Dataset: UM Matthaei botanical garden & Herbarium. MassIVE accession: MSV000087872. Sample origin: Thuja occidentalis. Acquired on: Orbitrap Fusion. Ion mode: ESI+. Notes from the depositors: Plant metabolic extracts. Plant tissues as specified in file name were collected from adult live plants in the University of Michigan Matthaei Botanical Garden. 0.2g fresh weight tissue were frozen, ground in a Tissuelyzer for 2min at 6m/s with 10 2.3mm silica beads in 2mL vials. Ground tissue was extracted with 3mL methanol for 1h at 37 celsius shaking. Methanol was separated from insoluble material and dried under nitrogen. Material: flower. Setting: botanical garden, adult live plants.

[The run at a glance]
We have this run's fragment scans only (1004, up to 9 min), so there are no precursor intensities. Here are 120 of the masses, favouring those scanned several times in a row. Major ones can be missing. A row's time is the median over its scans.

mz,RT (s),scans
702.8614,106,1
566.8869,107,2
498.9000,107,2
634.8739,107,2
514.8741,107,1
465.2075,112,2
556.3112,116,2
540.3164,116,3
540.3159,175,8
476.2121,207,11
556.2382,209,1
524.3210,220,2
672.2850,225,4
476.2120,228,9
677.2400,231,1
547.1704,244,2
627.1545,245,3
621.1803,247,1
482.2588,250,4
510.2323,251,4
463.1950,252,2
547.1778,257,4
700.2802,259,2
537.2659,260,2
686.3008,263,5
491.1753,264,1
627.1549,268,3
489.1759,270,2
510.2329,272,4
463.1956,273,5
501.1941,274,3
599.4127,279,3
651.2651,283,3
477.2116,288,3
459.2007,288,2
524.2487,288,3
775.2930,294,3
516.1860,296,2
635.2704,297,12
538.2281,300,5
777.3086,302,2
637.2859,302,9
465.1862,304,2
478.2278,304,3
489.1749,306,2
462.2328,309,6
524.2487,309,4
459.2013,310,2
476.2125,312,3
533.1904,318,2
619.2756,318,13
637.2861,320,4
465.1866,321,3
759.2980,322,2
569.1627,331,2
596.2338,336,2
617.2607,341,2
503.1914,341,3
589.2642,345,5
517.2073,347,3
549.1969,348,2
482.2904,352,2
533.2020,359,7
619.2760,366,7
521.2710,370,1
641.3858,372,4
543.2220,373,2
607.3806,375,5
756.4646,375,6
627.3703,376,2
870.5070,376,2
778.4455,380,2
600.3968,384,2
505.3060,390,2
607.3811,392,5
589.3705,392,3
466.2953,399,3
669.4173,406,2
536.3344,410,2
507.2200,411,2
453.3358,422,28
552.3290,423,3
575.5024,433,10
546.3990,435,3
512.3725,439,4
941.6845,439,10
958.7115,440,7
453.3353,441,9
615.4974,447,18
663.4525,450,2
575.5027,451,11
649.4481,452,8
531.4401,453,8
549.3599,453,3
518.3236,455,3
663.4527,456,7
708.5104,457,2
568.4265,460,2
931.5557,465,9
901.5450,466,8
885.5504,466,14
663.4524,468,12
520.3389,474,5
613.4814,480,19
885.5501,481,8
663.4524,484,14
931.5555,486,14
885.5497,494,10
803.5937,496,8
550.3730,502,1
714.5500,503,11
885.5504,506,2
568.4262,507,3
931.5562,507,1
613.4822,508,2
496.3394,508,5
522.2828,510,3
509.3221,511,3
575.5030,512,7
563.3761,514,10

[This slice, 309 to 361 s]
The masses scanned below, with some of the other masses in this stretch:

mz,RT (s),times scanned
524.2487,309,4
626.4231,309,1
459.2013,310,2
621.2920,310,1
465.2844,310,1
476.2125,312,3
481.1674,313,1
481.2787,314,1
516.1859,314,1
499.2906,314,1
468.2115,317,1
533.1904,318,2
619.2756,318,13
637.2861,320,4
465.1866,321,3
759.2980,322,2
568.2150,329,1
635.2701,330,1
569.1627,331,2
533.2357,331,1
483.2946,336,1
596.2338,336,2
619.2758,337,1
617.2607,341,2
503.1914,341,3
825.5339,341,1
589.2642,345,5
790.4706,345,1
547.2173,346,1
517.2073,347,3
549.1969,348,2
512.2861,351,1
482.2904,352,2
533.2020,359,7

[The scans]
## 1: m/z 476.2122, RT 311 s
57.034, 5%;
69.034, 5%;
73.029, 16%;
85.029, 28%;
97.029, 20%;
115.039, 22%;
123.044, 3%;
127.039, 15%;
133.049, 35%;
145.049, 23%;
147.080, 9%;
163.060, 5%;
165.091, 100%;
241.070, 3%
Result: Likely formula C21H30O11 ([M+NH4]+, ion C21H34NO11+). (p = 0.98). Likely class: Organooxygen compounds.
Assigned peaks:
165.091 C10H13O2+
163.060 C6H11O5+
147.080 C10H11O+
145.049 C6H9O4+
133.049 C5H9O4+
127.039 C6H7O3+
115.039 C5H7O3+
97.029 C5H5O2+
85.029 C4H5O2+
73.029 C3H5O2+
69.034 C4H5O+
57.034 C3H5O+
Structure candidates for C21H30O11 [M+NH4]+, most likely first:
44% Gein, C=CCc1ccc(OC2OC(COC3OCC(O)C(O)C3O)C(O)C(O)C2O)c(OC)c1
56% not listed

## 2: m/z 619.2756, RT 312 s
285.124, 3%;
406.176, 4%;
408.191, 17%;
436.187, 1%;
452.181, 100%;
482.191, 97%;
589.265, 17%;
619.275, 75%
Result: Likely formula C33H38N4O8 ([M+H]+, ion C33H39N4O8+). (p = 0.75).
Assigned peaks:
619.275 C33H39N4O8+ precursor
589.265 C32H37N4O7+ loss of CH2O
482.191 C25H28N3O7+
452.181 C24H26N3O6+
408.191 C23H26N3O4+

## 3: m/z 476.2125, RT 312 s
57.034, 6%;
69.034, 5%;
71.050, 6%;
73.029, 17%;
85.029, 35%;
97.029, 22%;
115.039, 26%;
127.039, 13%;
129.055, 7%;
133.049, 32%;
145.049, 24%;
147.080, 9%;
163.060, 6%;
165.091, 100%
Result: Likely formula C21H30O11 ([M+NH4]+, ion C21H34NO11+). (p = 0.98). Likely class: Organooxygen compounds.
Assigned peaks:
165.091 C10H13O2+
163.060 C6H11O5+
147.080 C10H11O+
145.049 C6H9O4+
133.049 C5H9O4+
129.055 C6H9O3+
127.039 C6H7O3+
115.039 C5H7O3+
97.029 C5H5O2+
85.029 C4H5O2+
73.029 C3H5O2+
71.050 C4H7O+
69.034 C4H5O+
57.034 C3H5O+
Structure candidates for C21H30O11 [M+NH4]+, most likely first:
44% Gein, C=CCc1ccc(OC2OC(COC3OCC(O)C(O)C3O)C(O)C(O)C2O)c(OC)c1
56% not listed

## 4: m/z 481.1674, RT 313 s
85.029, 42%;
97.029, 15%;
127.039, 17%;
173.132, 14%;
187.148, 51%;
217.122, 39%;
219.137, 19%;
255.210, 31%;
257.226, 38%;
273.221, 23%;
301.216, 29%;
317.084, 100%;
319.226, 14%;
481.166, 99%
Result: Comes out with scan 1, and the two masses fit one molecule, C21H30O11, as [M+NH4]+ there and [M+Na]+ here. The ion is then C21H30NaO11+.
Assigned peaks:
481.166 C21H30NaO11+ precursor
317.084 C11H18NaO9+
219.137 C14H19O2+
217.122 C14H17O2+
187.148 C14H19+
173.132 C13H17+
127.039 C6H7O3+
97.029 C5H5O2+
85.029 C4H5O2+

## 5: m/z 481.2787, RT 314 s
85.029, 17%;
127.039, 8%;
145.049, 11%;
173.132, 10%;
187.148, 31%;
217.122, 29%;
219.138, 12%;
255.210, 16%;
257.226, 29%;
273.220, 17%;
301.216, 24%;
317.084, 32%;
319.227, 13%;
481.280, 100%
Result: Tentative composition C26H41O8+. (p = 0.78).
Assigned peaks:
481.280 C26H41O8+ precursor
319.227 C20H31O3+
301.216 C20H29O2+
273.220 C19H29O+
257.226 C19H29+
255.210 C19H27+
219.138 C14H19O2+
217.122 C14H17O2+
187.148 C14H19+
173.132 C13H17+
145.049 C6H9O4+
127.039 C6H7O3+
85.029 C4H5O2+

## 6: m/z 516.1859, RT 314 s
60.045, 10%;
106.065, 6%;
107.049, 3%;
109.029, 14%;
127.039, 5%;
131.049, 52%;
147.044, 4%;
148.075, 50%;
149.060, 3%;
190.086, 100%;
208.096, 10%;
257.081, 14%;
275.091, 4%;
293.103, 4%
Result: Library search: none. Tentative formulas, best first: C26H30NO10+ 0.70. Assuming C26H30NO10+: assigned ions: 293.103 C15H17O6+, 275.091 C15H15O5+, 257.081 C15H13O4+, 208.096 C11H14NO3+, 190.086 C11H12NO2+, 131.049 C9H7O+, 127.039 C6H7O3+, 109.029 C6H5O2+.

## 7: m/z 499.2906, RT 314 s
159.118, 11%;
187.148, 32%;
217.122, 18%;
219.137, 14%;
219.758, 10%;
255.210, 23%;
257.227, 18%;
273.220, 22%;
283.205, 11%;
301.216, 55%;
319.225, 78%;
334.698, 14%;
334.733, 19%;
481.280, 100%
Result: Tentative composition C26H43O9+. (p = 0.84).
Assigned peaks:
481.280 C26H41O8+ loss of H2O
319.225 C20H31O3+
301.216 C20H29O2+
273.220 C19H29O+
257.227 C19H29+
255.210 C19H27+
219.137 C14H19O2+
217.122 C14H17O2+
187.148 C14H19+
159.118 C12H15+

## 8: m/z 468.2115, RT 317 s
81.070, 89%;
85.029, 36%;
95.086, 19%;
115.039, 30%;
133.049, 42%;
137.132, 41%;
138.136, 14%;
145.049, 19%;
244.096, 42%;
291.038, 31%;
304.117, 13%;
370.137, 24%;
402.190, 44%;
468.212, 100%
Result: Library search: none. Formula: undetermined. Low-mass fragments fit 137.132 C10H17+, 115.039 C5H7O3+, 95.086 C7H11+, 85.029 C4H5O2+, 81.070 C6H9+.

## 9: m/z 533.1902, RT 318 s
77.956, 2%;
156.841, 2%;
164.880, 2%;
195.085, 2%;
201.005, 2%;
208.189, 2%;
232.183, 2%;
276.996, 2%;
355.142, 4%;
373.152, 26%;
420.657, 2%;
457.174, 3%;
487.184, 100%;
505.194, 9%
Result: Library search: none. Tentative formulas, best first: C23H34ClN2O10+ 0.08. Mass differences fit CH2O2 to 487.184.

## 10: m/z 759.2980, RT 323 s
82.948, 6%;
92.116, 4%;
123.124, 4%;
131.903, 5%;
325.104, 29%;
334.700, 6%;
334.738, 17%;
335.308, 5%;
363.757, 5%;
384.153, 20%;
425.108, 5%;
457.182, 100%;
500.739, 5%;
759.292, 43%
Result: Tentative composition C35H49O18+. What was isolated is the M+2 isotope of that ion.

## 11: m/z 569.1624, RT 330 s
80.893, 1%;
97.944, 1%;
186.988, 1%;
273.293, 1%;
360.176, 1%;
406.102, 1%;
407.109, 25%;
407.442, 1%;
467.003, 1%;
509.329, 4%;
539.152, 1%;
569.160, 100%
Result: Tentative composition C27H30NaO12+. (p = 0.89).
Assigned peaks:
569.160 C27H30NaO12+ precursor
539.152 C26H28NaO11+ loss of CH2O
407.109 C21H20NaO7+

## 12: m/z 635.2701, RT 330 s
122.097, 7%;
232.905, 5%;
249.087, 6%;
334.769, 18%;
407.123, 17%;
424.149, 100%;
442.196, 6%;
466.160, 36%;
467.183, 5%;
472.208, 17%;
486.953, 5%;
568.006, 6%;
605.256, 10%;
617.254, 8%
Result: Likely formula C30H44O13 ([M+Na]+, ion C30H44NaO13+). A better scan would help confirm this. (p = 0.83).
Assigned peaks:
617.254 C30H42NaO12+ loss of H2O
605.256 C29H42NaO12+ loss of CH2O
472.208 C24H33NaO8+•

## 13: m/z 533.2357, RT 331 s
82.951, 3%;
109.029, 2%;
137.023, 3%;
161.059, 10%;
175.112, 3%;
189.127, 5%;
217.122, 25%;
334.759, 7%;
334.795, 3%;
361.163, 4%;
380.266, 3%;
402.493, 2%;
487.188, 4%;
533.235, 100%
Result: Tentative composition C26H38NaO10+. Another ion of the same compound would help confirm this. (p = 0.79).
Assigned peaks:
533.235 C26H38NaO10+ precursor
217.122 C14H17O2+
189.127 C13H17O+
175.112 C12H15O+
161.059 C10H9O2+
137.023 C7H5O3+
109.029 C6H5O2+

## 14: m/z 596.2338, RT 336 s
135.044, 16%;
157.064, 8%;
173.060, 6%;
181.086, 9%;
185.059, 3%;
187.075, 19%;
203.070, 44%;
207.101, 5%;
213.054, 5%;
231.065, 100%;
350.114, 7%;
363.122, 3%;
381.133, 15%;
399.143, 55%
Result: Likely formula C28H34O13 ([M+NH4]+, ion C28H38NO13+). (p = 1.00). Likely class: Lignan glycosides.
Assigned peaks:
399.143 C22H23O7+
231.065 C13H11O4+
213.054 C13H9O3+
207.101 C12H15O3+
203.070 C12H11O3+
187.075 C12H11O2+
181.086 C10H13O3+
173.060 C11H9O2+
157.064 C11H9O+
135.044 C8H7O2+
Structure candidates for C28H34O13 [M+NH4]+, most likely first:
44% Podorhizol beta-glucoside, COc1cc(C(OC2OC(CO)C(O)C(O)C2O)C2C(=O)OCC2Cc2ccc3c(c2)OCO3)cc(OC)c1OC
5% COc1cc(C2c3cc4c(cc3CC(CO)C2C(=O)OC2OC(CO)C(O)C(O)C2O)OCO4)cc(OC)c1OC
51% not listed

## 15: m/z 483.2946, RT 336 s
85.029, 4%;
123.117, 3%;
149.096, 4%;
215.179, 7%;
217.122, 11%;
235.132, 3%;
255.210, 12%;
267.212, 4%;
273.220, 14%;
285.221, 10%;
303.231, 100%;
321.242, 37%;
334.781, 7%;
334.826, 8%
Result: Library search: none. Tentative formulas, best first: C26H43O8+ 0.81. Assuming C26H43O8+: peaks explained: 321.242 C20H33O3+, 303.231 C20H31O2+, 285.221 C20H29O+, 273.220 C19H29O+, 255.210 C19H27+, 217.122 C14H17O2+, 215.179 C16H23+, 149.096 C10H13O+. Mass differences fit C6H10O5 to 321.242, C6H12O6 to 303.231.

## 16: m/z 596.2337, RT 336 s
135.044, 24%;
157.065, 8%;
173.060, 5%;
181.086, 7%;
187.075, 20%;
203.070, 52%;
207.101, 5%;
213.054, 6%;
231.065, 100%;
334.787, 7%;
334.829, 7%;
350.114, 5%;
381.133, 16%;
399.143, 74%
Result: Likely formula C28H34O13 ([M+NH4]+, ion C28H38NO13+). (p = 1.00). Likely class: Lignan glycosides.
Assigned peaks:
399.143 C22H23O7+
231.065 C13H11O4+
213.054 C13H9O3+
207.101 C12H15O3+
203.070 C12H11O3+
187.075 C12H11O2+
181.086 C10H13O3+
173.060 C11H9O2+
157.065 C11H9O+
135.044 C8H7O2+
Structure candidates for C28H34O13 [M+NH4]+, most likely first:
44% Podorhizol beta-glucoside, COc1cc(C(OC2OC(CO)C(O)C(O)C2O)C2C(=O)OCC2Cc2ccc3c(c2)OCO3)cc(OC)c1OC
5% COc1cc(C2c3cc4c(cc3CC(CO)C2C(=O)OC2OC(CO)C(O)C(O)C2O)OCO4)cc(OC)c1OC
51% not listed

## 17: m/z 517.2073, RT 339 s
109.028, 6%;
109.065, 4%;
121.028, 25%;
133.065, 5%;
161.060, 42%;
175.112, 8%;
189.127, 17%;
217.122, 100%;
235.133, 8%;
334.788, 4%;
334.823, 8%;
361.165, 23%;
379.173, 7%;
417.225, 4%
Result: The ion is C27H33O10+. (p = 0.98).
Assigned peaks:
379.173 C20H27O7+
361.165 C20H25O6+
235.133 C14H19O3+
217.122 C14H17O2+
189.127 C13H17O+
175.112 C12H15O+
161.060 C10H9O2+
133.065 C9H9O+
121.028 C7H5O2+
109.065 C7H9O+
109.028 C6H5O2+

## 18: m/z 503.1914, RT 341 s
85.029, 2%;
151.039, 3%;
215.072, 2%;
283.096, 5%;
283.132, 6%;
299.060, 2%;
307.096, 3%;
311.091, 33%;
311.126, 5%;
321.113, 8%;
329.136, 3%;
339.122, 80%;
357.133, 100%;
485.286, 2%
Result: The ion is C26H31O10+. (p = 0.96).
Assigned peaks:
357.133 C20H21O6+
339.122 C20H19O5+
321.113 C20H17O4+
311.126 C19H19O4+
311.091 C18H15O5+
283.132 C18H19O3+
283.096 C17H15O4+

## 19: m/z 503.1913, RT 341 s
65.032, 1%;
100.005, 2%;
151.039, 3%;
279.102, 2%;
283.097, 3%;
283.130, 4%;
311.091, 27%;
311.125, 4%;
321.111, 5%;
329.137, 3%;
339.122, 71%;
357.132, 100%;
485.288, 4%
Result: The ion is C26H31O10+. (p = 0.96).
Assigned peaks:
357.132 C20H21O6+
339.122 C20H19O5+
321.111 C20H17O4+
311.091 C18H15O5+

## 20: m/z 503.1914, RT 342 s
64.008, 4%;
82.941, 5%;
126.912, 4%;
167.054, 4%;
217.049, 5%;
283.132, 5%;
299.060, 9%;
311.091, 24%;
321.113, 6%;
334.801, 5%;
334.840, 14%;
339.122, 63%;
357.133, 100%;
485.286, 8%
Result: The ion is C26H31O10+. (p = 0.96).
Assigned peaks:
357.133 C20H21O6+
339.122 C20H19O5+
321.113 C20H17O4+
311.091 C18H15O5+
283.132 C18H19O3+
217.049 C12H9O4+
167.054 C5H11O6+

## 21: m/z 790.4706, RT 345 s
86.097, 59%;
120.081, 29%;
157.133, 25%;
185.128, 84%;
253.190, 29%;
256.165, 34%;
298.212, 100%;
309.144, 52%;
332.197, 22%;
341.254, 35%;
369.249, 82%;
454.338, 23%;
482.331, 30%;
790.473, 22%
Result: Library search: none. Formula: undetermined. Low-mass fragments fit 120.081 C8H10N+, 86.097 C5H12N+.

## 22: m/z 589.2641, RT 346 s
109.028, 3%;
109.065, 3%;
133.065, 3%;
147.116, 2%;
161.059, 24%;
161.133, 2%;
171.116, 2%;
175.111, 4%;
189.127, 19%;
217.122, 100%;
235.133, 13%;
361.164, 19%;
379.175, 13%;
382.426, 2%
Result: Tentative composition C31H41O11+. (p = 0.76).
Assigned peaks:
379.175 C20H27O7+
361.164 C20H25O6+
235.133 C14H19O3+
217.122 C14H17O2+
189.127 C13H17O+
161.059 C10H9O2+

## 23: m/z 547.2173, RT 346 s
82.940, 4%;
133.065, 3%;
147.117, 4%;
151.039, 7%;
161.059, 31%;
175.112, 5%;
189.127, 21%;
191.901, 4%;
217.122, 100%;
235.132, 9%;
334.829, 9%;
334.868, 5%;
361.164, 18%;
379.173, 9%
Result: Tentative composition C28H35O11+. (p = 0.74).
Assigned peaks:
379.173 C20H27O7+
361.164 C20H25O6+
235.132 C14H19O3+
217.122 C14H17O2+
189.127 C13H17O+
175.112 C12H15O+
161.059 C10H9O2+
151.039 C8H7O3+
147.117 C11H15+

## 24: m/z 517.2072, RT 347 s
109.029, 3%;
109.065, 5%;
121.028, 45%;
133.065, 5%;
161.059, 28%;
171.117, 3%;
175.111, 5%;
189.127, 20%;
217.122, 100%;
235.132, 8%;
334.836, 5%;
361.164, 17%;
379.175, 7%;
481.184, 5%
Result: The ion is C27H33O10+. (p = 0.98).
Assigned peaks:
481.184 C27H29O8+ loss of 2 H2O
379.175 C20H27O7+
361.164 C20H25O6+
235.132 C14H19O3+
217.122 C14H17O2+
189.127 C13H17O+
175.111 C12H15O+
161.059 C10H9O2+
133.065 C9H9O+
121.028 C7H5O2+
109.065 C7H9O+

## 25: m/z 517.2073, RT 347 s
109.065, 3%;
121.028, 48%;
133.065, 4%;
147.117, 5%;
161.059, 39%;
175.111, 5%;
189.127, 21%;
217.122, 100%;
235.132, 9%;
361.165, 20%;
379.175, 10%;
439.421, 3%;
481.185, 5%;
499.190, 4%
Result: The ion is C27H33O10+. (p = 0.98).
Assigned peaks:
481.185 C27H29O8+ loss of 2 H2O
379.175 C20H27O7+
361.165 C20H25O6+
235.132 C14H19O3+
217.122 C14H17O2+
189.127 C13H17O+
175.111 C12H15O+
161.059 C10H9O2+
147.117 C11H15+
133.065 C9H9O+
121.028 C7H5O2+

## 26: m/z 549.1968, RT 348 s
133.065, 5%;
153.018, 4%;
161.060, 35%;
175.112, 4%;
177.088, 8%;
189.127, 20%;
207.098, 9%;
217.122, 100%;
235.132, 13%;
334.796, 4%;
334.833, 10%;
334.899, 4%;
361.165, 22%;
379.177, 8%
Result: The ion is C27H33O12+. (p = 0.91).
Assigned peaks:
379.177 C20H27O7+
361.165 C20H25O6+
235.132 C14H19O3+
217.122 C14H17O2+
189.127 C13H17O+
175.112 C12H15O+
161.060 C10H9O2+
153.018 C7H5O4+
133.065 C9H9O+

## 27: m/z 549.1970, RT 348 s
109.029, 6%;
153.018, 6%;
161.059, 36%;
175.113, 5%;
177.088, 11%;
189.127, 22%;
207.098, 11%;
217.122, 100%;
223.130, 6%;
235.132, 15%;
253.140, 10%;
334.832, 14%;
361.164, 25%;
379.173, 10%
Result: The ion is C27H33O12+. (p = 0.91).
Assigned peaks:
379.173 C20H27O7+
361.164 C20H25O6+
217.122 C14H17O2+
189.127 C13H17O+
175.113 C12H15O+
161.059 C10H9O2+
153.018 C7H5O4+
109.029 C6H5O2+

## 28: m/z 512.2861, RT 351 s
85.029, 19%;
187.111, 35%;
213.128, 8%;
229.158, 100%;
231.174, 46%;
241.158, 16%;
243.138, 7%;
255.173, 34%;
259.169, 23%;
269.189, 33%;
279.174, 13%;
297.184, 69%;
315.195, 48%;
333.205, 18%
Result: Likely formula C26H38O9 ([M+NH4]+, ion C26H42NO9+). (p = 0.98).
Assigned peaks:
333.205 C20H29O4+
315.195 C20H27O3+
279.174 C20H23O+
269.189 C19H25O+
259.169 C17H23O2+
243.138 C16H19O2+
241.158 C17H21O+
231.174 C16H23O+
229.158 C16H21O+
213.128 C15H17O+
187.111 C13H15O+
85.029 C4H5O2+

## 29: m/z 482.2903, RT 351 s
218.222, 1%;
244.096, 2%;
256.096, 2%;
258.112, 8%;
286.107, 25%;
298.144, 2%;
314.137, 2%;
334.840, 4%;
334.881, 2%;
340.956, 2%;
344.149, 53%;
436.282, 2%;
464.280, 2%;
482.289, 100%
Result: Tentative composition C29H40NO5+. (p = 0.54).
Assigned peaks:
482.289 C29H40NO5+ precursor
344.149 C19H22NO5+
286.107 C16H16NO4+
258.112 C15H16NO3+
256.096 C15H14NO3+

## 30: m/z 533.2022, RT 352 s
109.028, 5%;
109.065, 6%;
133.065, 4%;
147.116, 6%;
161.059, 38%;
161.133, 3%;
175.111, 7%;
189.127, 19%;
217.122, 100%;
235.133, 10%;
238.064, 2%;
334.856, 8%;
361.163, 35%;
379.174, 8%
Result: The ion is C27H33O11+. (p = 0.95).
Assigned peaks:
379.174 C20H27O7+
361.163 C20H25O6+
235.133 C14H19O3+
217.122 C14H17O2+
189.127 C13H17O+
175.111 C12H15O+
161.059 C10H9O2+
147.116 C11H15+
133.065 C9H9O+
109.065 C7H9O+
109.028 C6H5O2+

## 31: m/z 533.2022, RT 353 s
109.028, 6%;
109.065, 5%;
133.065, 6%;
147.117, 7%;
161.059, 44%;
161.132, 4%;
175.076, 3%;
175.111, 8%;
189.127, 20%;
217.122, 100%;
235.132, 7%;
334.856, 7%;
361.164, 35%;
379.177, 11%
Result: The ion is C27H33O11+. (p = 0.95).
Assigned peaks:
379.177 C20H27O7+
361.164 C20H25O6+
235.132 C14H19O3+
217.122 C14H17O2+
189.127 C13H17O+
175.111 C12H15O+
161.059 C10H9O2+
147.117 C11H15+
133.065 C9H9O+
109.065 C7H9O+
109.028 C6H5O2+

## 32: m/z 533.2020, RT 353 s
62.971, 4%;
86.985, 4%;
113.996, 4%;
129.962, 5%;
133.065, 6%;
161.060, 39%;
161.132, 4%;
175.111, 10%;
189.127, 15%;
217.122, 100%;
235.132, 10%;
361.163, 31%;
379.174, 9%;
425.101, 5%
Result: The ion is C27H33O11+. (p = 0.95).
Assigned peaks:
379.174 C20H27O7+
361.163 C20H25O6+
235.132 C14H19O3+
217.122 C14H17O2+
189.127 C13H17O+
175.111 C12H15O+
161.132 C12H17+
161.060 C10H9O2+
133.065 C9H9O+

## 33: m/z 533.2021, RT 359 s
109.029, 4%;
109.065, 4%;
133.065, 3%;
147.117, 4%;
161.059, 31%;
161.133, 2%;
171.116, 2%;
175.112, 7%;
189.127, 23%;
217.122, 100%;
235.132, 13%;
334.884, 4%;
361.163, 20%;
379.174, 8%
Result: The ion is C27H33O11+. (p = 0.95).
Assigned peaks:
379.174 C20H27O7+
361.163 C20H25O6+
235.132 C14H19O3+
217.122 C14H17O2+
189.127 C13H17O+
175.112 C12H15O+
161.059 C10H9O2+
109.029 C6H5O2+

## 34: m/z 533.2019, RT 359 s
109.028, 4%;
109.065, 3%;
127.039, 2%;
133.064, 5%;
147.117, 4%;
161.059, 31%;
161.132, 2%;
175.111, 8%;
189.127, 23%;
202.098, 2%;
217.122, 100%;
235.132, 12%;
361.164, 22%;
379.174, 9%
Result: The ion is C27H33O11+. (p = 0.95).
Assigned peaks:
379.174 C20H27O7+
361.164 C20H25O6+
235.132 C14H19O3+
217.122 C14H17O2+
189.127 C13H17O+
175.111 C12H15O+
161.059 C10H9O2+
147.117 C11H15+
133.064 C9H9O+

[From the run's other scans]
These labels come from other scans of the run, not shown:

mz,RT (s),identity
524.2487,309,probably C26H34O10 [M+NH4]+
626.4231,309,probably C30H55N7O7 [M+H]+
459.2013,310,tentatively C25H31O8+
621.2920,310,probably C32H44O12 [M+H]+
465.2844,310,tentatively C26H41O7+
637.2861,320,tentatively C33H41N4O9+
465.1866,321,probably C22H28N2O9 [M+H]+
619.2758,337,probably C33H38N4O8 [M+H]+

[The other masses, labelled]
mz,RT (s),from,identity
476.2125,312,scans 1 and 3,probably C21H30O11 [M+NH4]+
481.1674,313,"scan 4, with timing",probably [M+Na]+ of the molecule that gives 476.2125 (C21H30O11)
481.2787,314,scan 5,tentatively C26H41O8+
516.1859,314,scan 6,no label
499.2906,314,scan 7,tentatively C26H43O9+
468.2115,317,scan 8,no label
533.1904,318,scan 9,no label
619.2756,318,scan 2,probably C33H38N4O8 [M+H]+
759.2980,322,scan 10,perhaps an isotope peak of C35H49O18+
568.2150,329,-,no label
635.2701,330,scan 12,probably C30H44O13 [M+Na]+
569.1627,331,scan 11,tentatively C27H30NaO12+
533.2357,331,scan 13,tentatively C26H38NaO10+
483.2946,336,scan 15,no label
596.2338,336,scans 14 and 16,probably C28H34O13 [M+NH4]+
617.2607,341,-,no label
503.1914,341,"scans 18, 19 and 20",C26H31O10+
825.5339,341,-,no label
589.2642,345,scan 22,tentatively C31H41O11+
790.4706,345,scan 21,no label
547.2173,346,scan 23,tentatively C28H35O11+
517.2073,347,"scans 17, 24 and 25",C27H33O10+
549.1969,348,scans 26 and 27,C27H33O12+
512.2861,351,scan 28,probably C26H38O9 [M+NH4]+
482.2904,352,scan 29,tentatively C29H40NO5+
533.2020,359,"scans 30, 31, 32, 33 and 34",C27H33O11+

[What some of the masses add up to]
- At 312 s, 2 masses probably come from one molecule, C21H30O11: 476.2125 [M+NH4]+ and 481.1674 [M+Na]+.